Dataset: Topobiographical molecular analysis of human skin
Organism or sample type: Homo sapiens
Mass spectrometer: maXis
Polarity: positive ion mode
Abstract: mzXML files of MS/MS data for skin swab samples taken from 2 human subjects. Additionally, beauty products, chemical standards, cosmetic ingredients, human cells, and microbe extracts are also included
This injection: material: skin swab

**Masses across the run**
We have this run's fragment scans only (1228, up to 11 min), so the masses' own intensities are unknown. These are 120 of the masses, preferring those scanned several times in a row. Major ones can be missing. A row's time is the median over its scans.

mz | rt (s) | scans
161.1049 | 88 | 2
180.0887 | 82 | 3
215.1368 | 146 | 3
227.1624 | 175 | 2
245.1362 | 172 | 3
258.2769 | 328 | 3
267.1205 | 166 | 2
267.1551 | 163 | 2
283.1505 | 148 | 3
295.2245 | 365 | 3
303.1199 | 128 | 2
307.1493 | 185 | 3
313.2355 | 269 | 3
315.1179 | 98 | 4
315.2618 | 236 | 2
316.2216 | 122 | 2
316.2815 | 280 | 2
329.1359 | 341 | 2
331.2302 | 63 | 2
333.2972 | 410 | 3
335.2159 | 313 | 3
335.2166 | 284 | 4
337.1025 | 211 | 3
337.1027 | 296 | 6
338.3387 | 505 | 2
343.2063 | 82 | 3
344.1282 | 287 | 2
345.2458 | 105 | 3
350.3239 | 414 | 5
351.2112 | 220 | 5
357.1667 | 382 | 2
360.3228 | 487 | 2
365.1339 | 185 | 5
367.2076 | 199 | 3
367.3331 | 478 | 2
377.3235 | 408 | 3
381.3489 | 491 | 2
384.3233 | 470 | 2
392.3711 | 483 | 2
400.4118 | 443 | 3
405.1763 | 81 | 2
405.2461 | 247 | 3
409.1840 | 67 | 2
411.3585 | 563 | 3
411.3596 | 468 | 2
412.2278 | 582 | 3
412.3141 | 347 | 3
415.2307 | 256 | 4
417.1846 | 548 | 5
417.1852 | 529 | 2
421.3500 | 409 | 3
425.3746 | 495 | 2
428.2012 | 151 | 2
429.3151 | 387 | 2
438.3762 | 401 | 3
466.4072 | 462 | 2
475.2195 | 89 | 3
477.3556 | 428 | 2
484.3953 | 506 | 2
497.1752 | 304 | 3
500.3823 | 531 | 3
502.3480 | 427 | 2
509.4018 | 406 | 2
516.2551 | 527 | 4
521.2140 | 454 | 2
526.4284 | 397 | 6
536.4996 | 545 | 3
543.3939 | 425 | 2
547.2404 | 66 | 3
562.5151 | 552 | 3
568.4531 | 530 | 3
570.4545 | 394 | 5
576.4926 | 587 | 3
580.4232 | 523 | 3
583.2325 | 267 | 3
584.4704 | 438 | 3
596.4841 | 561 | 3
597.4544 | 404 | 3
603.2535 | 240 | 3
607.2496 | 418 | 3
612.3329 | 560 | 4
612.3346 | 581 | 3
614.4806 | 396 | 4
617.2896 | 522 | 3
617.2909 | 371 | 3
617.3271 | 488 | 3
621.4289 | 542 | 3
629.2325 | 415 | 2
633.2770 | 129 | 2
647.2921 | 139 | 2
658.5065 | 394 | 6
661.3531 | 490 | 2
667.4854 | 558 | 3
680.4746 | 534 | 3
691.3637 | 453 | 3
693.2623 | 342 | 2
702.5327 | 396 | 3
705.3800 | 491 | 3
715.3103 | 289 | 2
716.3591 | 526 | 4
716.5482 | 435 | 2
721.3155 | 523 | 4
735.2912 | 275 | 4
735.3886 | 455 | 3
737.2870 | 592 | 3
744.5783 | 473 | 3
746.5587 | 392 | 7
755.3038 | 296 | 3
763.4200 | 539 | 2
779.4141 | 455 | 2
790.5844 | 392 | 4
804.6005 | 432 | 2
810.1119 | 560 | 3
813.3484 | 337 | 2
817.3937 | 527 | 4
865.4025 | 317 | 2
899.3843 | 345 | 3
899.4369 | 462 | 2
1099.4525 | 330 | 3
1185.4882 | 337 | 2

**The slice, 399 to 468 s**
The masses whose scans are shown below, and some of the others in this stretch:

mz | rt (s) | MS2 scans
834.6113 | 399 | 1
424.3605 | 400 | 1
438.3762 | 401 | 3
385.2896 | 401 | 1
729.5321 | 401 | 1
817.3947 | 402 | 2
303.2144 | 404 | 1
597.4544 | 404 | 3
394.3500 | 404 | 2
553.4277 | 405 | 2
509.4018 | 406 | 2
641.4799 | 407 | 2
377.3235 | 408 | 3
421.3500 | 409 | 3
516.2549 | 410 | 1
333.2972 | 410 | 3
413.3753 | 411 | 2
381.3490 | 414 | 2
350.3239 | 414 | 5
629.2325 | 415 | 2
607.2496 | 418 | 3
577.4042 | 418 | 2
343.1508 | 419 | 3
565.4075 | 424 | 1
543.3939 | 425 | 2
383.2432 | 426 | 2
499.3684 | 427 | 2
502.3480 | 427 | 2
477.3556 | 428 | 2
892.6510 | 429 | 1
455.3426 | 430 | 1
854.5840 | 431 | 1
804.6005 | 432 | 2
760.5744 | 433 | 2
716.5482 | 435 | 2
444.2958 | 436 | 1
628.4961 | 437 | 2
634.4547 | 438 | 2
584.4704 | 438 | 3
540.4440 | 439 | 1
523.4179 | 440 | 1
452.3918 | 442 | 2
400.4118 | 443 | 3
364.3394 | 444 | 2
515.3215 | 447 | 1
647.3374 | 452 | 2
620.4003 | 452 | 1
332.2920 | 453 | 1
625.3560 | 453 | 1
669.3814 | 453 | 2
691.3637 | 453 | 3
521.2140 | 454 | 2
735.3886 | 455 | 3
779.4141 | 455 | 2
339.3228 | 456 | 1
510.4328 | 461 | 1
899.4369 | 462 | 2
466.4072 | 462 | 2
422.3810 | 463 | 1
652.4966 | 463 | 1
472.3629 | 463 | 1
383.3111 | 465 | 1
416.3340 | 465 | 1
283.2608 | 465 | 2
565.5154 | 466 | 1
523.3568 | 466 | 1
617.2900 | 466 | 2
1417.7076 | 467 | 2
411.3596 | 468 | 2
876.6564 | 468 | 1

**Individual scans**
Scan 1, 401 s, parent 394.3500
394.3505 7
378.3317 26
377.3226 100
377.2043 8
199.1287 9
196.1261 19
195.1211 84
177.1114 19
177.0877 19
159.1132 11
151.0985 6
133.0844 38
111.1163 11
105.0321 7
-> C21H48NO5+; most likely C21H44O5 as [M+NH4]+. No structure assigned. Confidence 0.88. Class: Organooxygen compounds. This scan alone may not settle the call.
Chance of each structure for C21H44O5 [M+NH4]+: 2-[2-[2-(2-tridecoxyethoxy)ethoxy]ethoxy]ethanol, CCCCCCCCCCCCCOCCOCCOCCOCCO 0.19; 2-[2-[2-[2-(11-methyldodecoxy)ethoxy]ethoxy]ethoxy]ethanol, CC(C)CCCCCCCCCCOCCOCCOCCOCCO 0.08; CCCCCCCCCC(C)CCOCCOCCOCCOCCO (in silico) 0.03; other 0.70

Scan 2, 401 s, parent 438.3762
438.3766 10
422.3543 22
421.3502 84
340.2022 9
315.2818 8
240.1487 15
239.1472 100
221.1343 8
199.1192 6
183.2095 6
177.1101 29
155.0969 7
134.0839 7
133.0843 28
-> Ion formula probably C23H52NO6+. Confidence 0.53.
Chance of each structure for C23H48O6 [M+NH4]+: 2-[2-[2-[2-(2-tridecoxyethoxy)ethoxy]ethoxy]ethoxy]ethanol, CCCCCCCCCCCCCOCCOCCOCCOCCOCCO 0.22; other 0.78

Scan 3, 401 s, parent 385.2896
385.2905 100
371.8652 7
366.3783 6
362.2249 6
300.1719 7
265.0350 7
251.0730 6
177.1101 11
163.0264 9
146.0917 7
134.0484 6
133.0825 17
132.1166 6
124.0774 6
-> Ion formula probably C20H42NaO5+. Another ion of the same compound would help confirm this.

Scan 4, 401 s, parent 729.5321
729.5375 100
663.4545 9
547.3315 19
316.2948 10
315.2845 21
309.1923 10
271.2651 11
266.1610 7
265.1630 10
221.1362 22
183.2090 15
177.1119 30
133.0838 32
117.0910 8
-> C37H77O13+; most likely C37H76O13 as [M+H]+. No structure assigned. Confidence 0.74. Class: Organooxygen compounds. This scan alone may not settle the call.
Chance of each structure for C37H76O13 [M+H]+: CCCCCCCCCCCCCOCCOCCOCCOCCOCCOCCOCCOCCOCCOCCOCCOCCO 0.15; other 0.85

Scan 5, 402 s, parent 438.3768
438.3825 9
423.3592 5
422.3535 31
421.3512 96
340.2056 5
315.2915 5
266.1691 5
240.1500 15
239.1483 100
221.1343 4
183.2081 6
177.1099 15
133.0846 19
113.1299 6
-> Assigned product ions: 421.3512 C23H49O6+, 239.1483 C10H23O6+, 183.2081 C13H27+. Ion formula probably C23H52NO6+. Confidence 0.53.
Chance of each structure for C23H48O6 [M+NH4]+: 2-[2-[2-[2-(2-tridecoxyethoxy)ethoxy]ethoxy]ethoxy]ethanol, CCCCCCCCCCCCCOCCOCCOCCOCCOCCO 0.22; other 0.78

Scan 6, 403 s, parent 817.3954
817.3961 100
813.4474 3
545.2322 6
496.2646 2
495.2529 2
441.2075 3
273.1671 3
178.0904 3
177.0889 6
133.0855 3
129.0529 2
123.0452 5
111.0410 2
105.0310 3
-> C41H62NaO15+; most likely C41H62O15 as [M+Na]+. No structure assigned. Another ion of the same compound would help confirm this. Confidence 0.73.

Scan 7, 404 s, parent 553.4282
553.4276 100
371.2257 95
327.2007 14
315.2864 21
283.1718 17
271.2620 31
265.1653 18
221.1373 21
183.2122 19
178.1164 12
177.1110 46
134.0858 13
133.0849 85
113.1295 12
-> Ion formula probably C29H61O9+. This scan alone may not settle the call. Confidence 0.70.

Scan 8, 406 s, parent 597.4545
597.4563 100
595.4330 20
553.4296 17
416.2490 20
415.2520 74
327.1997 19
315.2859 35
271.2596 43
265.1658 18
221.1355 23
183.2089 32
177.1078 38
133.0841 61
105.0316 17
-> Ion formula probably C31H65O10+. This scan alone may not settle the call. Confidence 0.67.
Chance of each structure for C31H64O10 [M+H]+: CCCCCCCCCCCCCOCCOCCOCCOCCOCCOCCOCCOCCOCCO 0.09; COCCCCCCC(OC)C(CCCCCCCCOCCOCCOCCOCCOCCOCCO)OC 0.03; CCCCCCCC(CCCCC)OCCOCCOCCOCCOCCOCCOCCOCCOCCO 0.03; other 0.85

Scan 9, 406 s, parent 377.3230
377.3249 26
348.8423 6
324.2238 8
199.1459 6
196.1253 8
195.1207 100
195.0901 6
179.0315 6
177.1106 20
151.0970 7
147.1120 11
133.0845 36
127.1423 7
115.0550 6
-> Elutes with scan 1, and the two masses fit one molecule, C21H44O5, as [M+NH4]+ there and [M+H]+ here. Fragments: 195.1207 C8H19O5+, 151.0970 C6H15O4+. Tentatively 2-[2-[2-(2-tridecoxyethoxy)ethoxy]ethoxy]ethanol, CCCCCCCCCCCCCOCCOCCOCCOCCO or a related isomer (C21H44O5, [M+H]+). Confidence 0.52. Class: Organooxygen compounds.

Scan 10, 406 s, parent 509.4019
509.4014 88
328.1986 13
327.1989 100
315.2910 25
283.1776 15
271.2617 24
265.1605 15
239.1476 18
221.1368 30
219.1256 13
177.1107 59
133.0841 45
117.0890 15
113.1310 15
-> C27H57O8+; most likely C27H56O8 as [M+H]+. No structure assigned. This scan alone may not settle the call. Confidence 0.82.
Chance of each structure for C27H56O8 [M+H]+: CCCCCCCCCCCCCOCCOCCOCCOCCOCCOCCOCCO 0.22; CC(C)CCCCCCCCCCOCCOCCOCCOCCOCCOCCOCCO 0.09; other 0.69

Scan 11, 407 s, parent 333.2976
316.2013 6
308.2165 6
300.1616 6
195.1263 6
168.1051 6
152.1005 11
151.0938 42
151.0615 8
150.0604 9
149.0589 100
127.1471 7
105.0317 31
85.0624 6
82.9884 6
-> Composition C19H41O4+; not identified further. This scan alone may not settle the call.

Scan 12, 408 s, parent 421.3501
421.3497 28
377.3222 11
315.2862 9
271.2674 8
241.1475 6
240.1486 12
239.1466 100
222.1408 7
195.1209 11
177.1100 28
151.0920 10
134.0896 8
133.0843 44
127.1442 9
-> Assigned ions: 377.3222 C21H45O5+, 239.1466 C10H23O6+. C23H49O6+; most likely C23H48O6 as [M+H]+. No structure assigned. Confidence 0.73.
Chance of each structure for C23H48O6 [M+H]+: 2-[2-[2-[2-(2-tridecoxyethoxy)ethoxy]ethoxy]ethoxy]ethanol, CCCCCCCCCCCCCOCCOCCOCCOCCOCCO 0.20; CC(C)CCCCCCCCCCOCCOCCOCCOCCOCCO 0.06; other 0.74

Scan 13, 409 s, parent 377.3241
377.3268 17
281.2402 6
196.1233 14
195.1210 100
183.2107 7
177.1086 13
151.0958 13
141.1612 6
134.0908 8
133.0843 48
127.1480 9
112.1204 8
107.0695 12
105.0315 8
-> Comes out with scan 1, and the two masses fit one molecule, C21H44O5, as [M+NH4]+ there and [M+H]+ here. That would make the ion C21H45O5+.
Chance of each structure for C21H44O5 [M+H]+: 2-[2-[2-(2-tridecoxyethoxy)ethoxy]ethoxy]ethanol, CCCCCCCCCCCCCOCCOCCOCCOCCO 0.29; 2-[2-[2-(2-tridecan-6-yloxyethoxy)ethoxy]ethoxy]ethanol, CCCCCCCC(CCCCC)OCCOCCOCCOCCO 0.06; 2-[2-[2-(2-tridecan-7-yloxyethoxy)ethoxy]ethoxy]ethanol, CCCCCCC(CCCCCC)OCCOCCOCCOCCO 0.05; 2-[2-[2-(2-tridecan-5-yloxyethoxy)ethoxy]ethoxy]ethanol, CCCCCCCCC(CCCC)OCCOCCOCCOCCO 0.04; other 0.56

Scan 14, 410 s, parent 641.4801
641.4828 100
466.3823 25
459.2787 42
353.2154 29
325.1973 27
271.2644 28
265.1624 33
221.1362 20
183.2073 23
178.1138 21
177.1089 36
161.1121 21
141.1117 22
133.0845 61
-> Fragments: 459.2787 C20H43O11+, 133.0845 C6H13O3+. Ion formula probably C33H69O11+.

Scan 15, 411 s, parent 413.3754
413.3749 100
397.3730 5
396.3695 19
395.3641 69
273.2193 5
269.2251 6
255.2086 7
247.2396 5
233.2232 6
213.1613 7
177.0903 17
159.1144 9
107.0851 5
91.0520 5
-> Peaks explained: 395.3641 C29H47+, 213.1613 C16H21+, 159.1144 C12H15+. Ion formula probably C29H49O+. Confidence 0.65.
Chance of each structure for C29H48O [M+H]+: C=CCC(C)CCCC(C)C1CCC2C3=C(CCC21C)C1(C)CCC(O)CC1CC3 0.19; 4,4-dimethyl-8,14-cholestadien-3beta-ol, CC(C)CCCC(C)C1CC=C2C3=C(CCC21C)C1(C)CCC(O)C(C)(C)C1CC3 0.10; other 0.71

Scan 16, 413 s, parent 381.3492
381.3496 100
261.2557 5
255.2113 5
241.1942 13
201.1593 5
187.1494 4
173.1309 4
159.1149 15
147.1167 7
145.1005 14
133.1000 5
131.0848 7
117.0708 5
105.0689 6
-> Ion formula probably C28H45+. This scan alone may not settle the call. Confidence 0.75.

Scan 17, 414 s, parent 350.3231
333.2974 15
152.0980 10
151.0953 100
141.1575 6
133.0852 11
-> C19H44NO4+; most likely C19H40O4 as [M+NH4]+. No structure assigned. This scan alone may not settle the call. Confidence 0.78.

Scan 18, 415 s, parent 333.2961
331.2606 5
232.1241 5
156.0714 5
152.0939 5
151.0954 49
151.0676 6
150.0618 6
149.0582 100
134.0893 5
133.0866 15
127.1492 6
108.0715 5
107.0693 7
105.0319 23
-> Comes out with scan 17, and together they fit one molecule, C19H40O4, as [M+NH4]+ there and [M+H]+ here. So this ion is probably C19H41O4+.

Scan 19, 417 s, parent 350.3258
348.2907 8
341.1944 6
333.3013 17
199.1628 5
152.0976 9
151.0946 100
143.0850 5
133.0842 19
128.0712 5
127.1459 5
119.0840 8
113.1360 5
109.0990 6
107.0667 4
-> Fragments: 333.3013 C19H41O4+, 151.0946 C6H15O4+, 119.0840 C9H11+, 109.0990 C8H13+. Tentatively 2-[2-(2-tridecoxyethoxy)ethoxy]ethanol, CCCCCCCCCCCCCOCCOCCOCCO or a related isomer (C19H40O4, [M+NH4]+). Confidence 0.50.
Chance of each structure for C19H40O4 [M+NH4]+: 2-[2-(2-tridecoxyethoxy)ethoxy]ethanol, CCCCCCCCCCCCCOCCOCCOCCO 0.22; other 0.78

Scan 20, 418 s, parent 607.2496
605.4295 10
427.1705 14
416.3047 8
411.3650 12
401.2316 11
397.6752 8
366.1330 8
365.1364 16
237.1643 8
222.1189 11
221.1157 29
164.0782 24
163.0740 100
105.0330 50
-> Ion formula probably C34H39O10+. Another ion of the same compound would help confirm this. Confidence 0.80.

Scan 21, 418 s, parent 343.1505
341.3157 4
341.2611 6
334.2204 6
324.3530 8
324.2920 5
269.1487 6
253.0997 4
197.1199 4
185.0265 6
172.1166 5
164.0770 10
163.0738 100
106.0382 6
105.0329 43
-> Assigned ions: 253.0997 C20H13+, 163.0738 C10H11O2+, 105.0329 C7H5O+. Tentatively Di(propylene glycol) dibenzoate, CC(COCC(C)OC(=O)c1ccccc1)OC(=O)c1ccccc1 or a related isomer (C20H22O5, [M+H]+). Confidence 0.58.
Chance of each structure for C20H22O5 [M+H]+: Di(propylene glycol) dibenzoate, CC(COCC(C)OC(=O)c1ccccc1)OC(=O)c1ccccc1 0.43; 3-(3-benzoyloxypropoxy)propyl benzoate, O=C(OCCCOCCCOC(=O)c1ccccc1)c1ccccc1 0.07; 2-(2-benzoyloxypropoxy)propyl benzoate, CC(COC(=O)c1ccccc1)OCC(C)OC(=O)c1ccccc1 0.06; other 0.44

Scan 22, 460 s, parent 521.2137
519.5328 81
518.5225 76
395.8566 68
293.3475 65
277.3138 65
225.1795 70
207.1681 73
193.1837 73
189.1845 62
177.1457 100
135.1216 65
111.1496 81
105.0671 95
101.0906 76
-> Ion formula probably C28H34NaO8+. Another ion of the same compound would help confirm this.

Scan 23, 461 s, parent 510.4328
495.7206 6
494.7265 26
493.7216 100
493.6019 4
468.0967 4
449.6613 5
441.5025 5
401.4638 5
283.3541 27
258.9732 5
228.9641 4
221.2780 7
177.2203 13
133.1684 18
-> Composition C27H60NO7+; not identified further. This scan alone may not settle the call. Much of the strong signal is not assigned to this ion.

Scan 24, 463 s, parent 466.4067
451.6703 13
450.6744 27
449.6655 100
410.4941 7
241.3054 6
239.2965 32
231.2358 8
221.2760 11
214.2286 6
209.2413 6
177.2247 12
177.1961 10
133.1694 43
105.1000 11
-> Ion formula probably C25H56NO6+. This scan alone may not settle the call. Much of the strong signal is not assigned to this ion.

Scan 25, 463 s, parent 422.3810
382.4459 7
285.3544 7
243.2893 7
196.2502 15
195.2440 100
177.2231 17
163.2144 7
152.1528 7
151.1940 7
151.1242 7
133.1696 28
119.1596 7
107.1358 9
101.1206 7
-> Composition C23H52NO5+; not identified further. This scan alone may not settle the call. Much of the strong signal is not assigned to this ion.

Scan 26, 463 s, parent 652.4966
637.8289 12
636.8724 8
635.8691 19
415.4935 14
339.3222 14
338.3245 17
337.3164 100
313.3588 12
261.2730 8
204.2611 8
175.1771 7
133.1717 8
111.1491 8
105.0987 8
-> Composition C34H70NO10+; not identified further. This scan alone may not settle the call. Much of the strong signal is not assigned to this ion.

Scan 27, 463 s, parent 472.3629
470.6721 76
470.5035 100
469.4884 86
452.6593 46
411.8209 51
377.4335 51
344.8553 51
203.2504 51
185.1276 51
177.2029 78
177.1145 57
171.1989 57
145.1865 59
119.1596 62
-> Ion formula probably C24H51NNaO6+. Another ion of the same compound would help confirm this.

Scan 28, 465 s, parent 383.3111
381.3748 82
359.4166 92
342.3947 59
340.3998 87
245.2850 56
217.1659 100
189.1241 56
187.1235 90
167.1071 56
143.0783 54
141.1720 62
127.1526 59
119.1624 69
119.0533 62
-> Composition C21H44NaO4+; not identified further. Another ion of the same compound would help confirm this. Much of the strong signal is not assigned to this ion.

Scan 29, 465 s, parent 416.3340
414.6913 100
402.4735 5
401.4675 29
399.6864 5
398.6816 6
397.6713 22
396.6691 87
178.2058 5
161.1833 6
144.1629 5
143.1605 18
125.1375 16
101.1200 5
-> Ion formula probably C23H46NO5+. This scan alone may not settle the call. Much of the strong signal is not assigned to this ion.

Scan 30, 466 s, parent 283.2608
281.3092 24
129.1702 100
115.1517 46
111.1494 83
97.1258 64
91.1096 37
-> Composition C18H35O2+; not identified further. This scan alone may not settle the call. Much of the strong signal is not assigned to this ion.

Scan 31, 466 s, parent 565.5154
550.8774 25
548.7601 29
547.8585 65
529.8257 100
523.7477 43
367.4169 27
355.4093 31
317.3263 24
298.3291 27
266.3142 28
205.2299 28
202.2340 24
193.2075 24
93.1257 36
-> Ion formula probably C36H69O4+. This scan alone may not settle the call. Much of the strong signal is not assigned to this ion.

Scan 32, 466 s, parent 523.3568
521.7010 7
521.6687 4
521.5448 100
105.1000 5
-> Composition C28H52NaO7+; not identified further. Another ion of the same compound would help confirm this. Much of the strong signal is not assigned to this ion.

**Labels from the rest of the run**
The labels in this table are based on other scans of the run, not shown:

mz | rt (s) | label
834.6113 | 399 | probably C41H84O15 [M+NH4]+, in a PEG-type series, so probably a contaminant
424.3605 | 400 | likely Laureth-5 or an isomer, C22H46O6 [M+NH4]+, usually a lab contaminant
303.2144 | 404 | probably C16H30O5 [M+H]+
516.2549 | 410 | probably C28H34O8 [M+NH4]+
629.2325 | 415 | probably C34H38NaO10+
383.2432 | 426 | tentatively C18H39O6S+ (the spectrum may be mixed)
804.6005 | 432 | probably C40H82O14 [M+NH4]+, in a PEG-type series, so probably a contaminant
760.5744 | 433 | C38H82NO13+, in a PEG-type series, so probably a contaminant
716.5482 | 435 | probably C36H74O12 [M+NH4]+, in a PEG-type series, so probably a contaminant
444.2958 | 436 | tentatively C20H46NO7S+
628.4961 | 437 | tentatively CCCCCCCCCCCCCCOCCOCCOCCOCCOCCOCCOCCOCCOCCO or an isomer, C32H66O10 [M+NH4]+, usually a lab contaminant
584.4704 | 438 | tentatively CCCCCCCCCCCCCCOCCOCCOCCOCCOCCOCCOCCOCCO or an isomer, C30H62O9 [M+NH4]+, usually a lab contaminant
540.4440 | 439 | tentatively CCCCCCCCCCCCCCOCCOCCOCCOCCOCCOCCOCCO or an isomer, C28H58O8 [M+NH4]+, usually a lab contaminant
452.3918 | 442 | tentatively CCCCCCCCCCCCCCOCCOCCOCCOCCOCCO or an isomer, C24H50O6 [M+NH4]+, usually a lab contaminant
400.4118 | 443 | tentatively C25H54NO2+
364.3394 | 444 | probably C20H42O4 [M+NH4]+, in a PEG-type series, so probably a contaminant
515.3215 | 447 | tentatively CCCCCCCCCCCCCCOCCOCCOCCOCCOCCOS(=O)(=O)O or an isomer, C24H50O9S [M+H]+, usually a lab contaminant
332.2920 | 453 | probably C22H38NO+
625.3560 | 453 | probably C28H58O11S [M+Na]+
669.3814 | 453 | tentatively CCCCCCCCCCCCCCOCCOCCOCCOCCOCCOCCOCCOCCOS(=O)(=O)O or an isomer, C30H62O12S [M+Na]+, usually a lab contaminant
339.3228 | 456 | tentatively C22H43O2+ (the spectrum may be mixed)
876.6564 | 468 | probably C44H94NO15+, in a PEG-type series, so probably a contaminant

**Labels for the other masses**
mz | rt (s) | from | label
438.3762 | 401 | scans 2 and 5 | tentatively C23H52NO6+, in a PEG-type series, so probably a contaminant
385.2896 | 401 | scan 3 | tentatively C20H42NaO5+
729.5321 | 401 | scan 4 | probably C37H76O13 [M+H]+, in a PEG-type series, so probably a contaminant
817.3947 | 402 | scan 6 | probably C41H62O15 [M+Na]+
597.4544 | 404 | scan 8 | tentatively C31H65O10+, in a PEG-type series, so probably a contaminant
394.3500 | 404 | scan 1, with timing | probably [M+NH4]+ of the molecule that gives 377.3235 (C21H44O5), usually a lab contaminant
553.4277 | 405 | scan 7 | tentatively C29H61O9+, in a PEG-type series, so probably a contaminant
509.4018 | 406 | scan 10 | probably C27H56O8 [M+H]+, in a PEG-type series, so probably a contaminant
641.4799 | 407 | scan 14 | tentatively C33H69O11+, in a PEG-type series, so probably a contaminant
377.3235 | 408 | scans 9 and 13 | tentatively 2-[2-[2-(2-tridecoxyethoxy)ethoxy]ethoxy]ethanol or an isomer, C21H44O5 [M+H]+, usually a lab contaminant
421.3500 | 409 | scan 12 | probably C23H48O6 [M+H]+
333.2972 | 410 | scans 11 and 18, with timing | probably [M+H]+ of the molecule that gives 350.3239 (tentatively 2-[2-(2-tridecoxyethoxy)ethoxy]ethanol or an isomer), usually a lab contaminant
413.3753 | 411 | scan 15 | tentatively C29H49O+
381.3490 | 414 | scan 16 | tentatively C28H45+
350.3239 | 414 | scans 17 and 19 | tentatively 2-[2-(2-tridecoxyethoxy)ethoxy]ethanol or an isomer, C19H40O4 [M+NH4]+, usually a lab contaminant
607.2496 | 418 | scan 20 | tentatively C34H39O10+
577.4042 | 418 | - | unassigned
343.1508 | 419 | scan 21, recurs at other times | tentatively Di(propylene glycol) dibenzoate or an isomer, C20H22O5 [M+H]+, usually a lab contaminant (perhaps background, or a peak's tail)
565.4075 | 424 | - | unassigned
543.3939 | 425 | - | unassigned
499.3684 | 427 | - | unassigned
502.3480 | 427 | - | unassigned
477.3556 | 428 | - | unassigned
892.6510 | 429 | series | likely a PEG-type polymer or detergent, in a series with steps of C2H4O
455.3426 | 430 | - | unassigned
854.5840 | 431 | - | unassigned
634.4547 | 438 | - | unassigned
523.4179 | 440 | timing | probably [M+H]+ of the molecule that gives 540.4440 (tentatively CCCCCCCCCCCCCCOCCOCCOCCOCCOCCOCCOCCO or an isomer), usually a lab contaminant
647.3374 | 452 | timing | probably [M+2Na-H]+ of the molecule that gives 625.3560 (C28H58O11S)
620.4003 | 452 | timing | probably [M+NH4]+ of the molecule that gives 625.3560 (C28H58O11S)
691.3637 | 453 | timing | probably [M+2Na-H]+ of the molecule that gives 669.3814 (C30H62O12S), usually a lab contaminant
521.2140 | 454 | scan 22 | tentatively C28H34NaO8+
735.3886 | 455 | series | likely a PEG-type polymer or detergent, in a series with steps of C2H4O
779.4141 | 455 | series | likely a PEG-type polymer or detergent, in a series with steps of C2H4O
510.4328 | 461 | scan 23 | probably C27H60NO7+ (the spectrum may be mixed)
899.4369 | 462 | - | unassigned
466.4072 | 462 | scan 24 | tentatively C25H56NO6+ (the spectrum may be mixed)
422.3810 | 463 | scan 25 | probably C23H52NO5+ (the spectrum may be mixed)
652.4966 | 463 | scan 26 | probably C34H70NO10+ (the spectrum may be mixed)
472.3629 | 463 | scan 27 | tentatively C24H51NNaO6+
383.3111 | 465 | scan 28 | probably C21H44NaO4+ (the spectrum may be mixed)
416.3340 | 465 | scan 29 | tentatively C23H46NO5+ (the spectrum may be mixed)
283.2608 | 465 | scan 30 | probably C18H35O2+ (the spectrum may be mixed)
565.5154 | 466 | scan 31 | tentatively C36H69O4+ (the spectrum may be mixed)
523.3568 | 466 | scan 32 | probably C28H52NaO7+ (the spectrum may be mixed)
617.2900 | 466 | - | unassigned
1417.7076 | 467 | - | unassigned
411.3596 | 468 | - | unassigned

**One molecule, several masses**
- At 408 s, 2 masses probably come from one molecule, tentatively 2-[2-[2-(2-tridecoxyethoxy)ethoxy]ethoxy]ethanol or an isomer (C21H44O5), usually a lab contaminant: 377.3235 [M+H]+ and 394.3500 [M+NH4]+.
- At 414 s, 2 masses probably come from one molecule, tentatively 2-[2-(2-tridecoxyethoxy)ethoxy]ethanol or an isomer (C19H40O4), usually a lab contaminant: 350.3239 [M+NH4]+ and 333.2972 [M+H]+.
- At 439 s, 2 masses probably come from one molecule, tentatively CCCCCCCCCCCCCCOCCOCCOCCOCCOCCOCCOCCO or an isomer (C28H58O8), usually a lab contaminant: 540.4440 [M+NH4]+ and 523.4179 [M+H]+.
- At 453 s, 3 masses probably come from one molecule, C28H58O11S: 625.3560 [M+Na]+, 620.4003 [M+NH4]+ and 647.3374 [M+2Na-H]+.
- At 453 s, 2 masses probably come from one molecule, tentatively CCCCCCCCCCCCCCOCCOCCOCCOCCOCCOCCOCCOCCOS(=O)(=O)O or an isomer (C30H62O12S), usually a lab contaminant: 669.3814 [M+Na]+ and 691.3637 [M+2Na-H]+.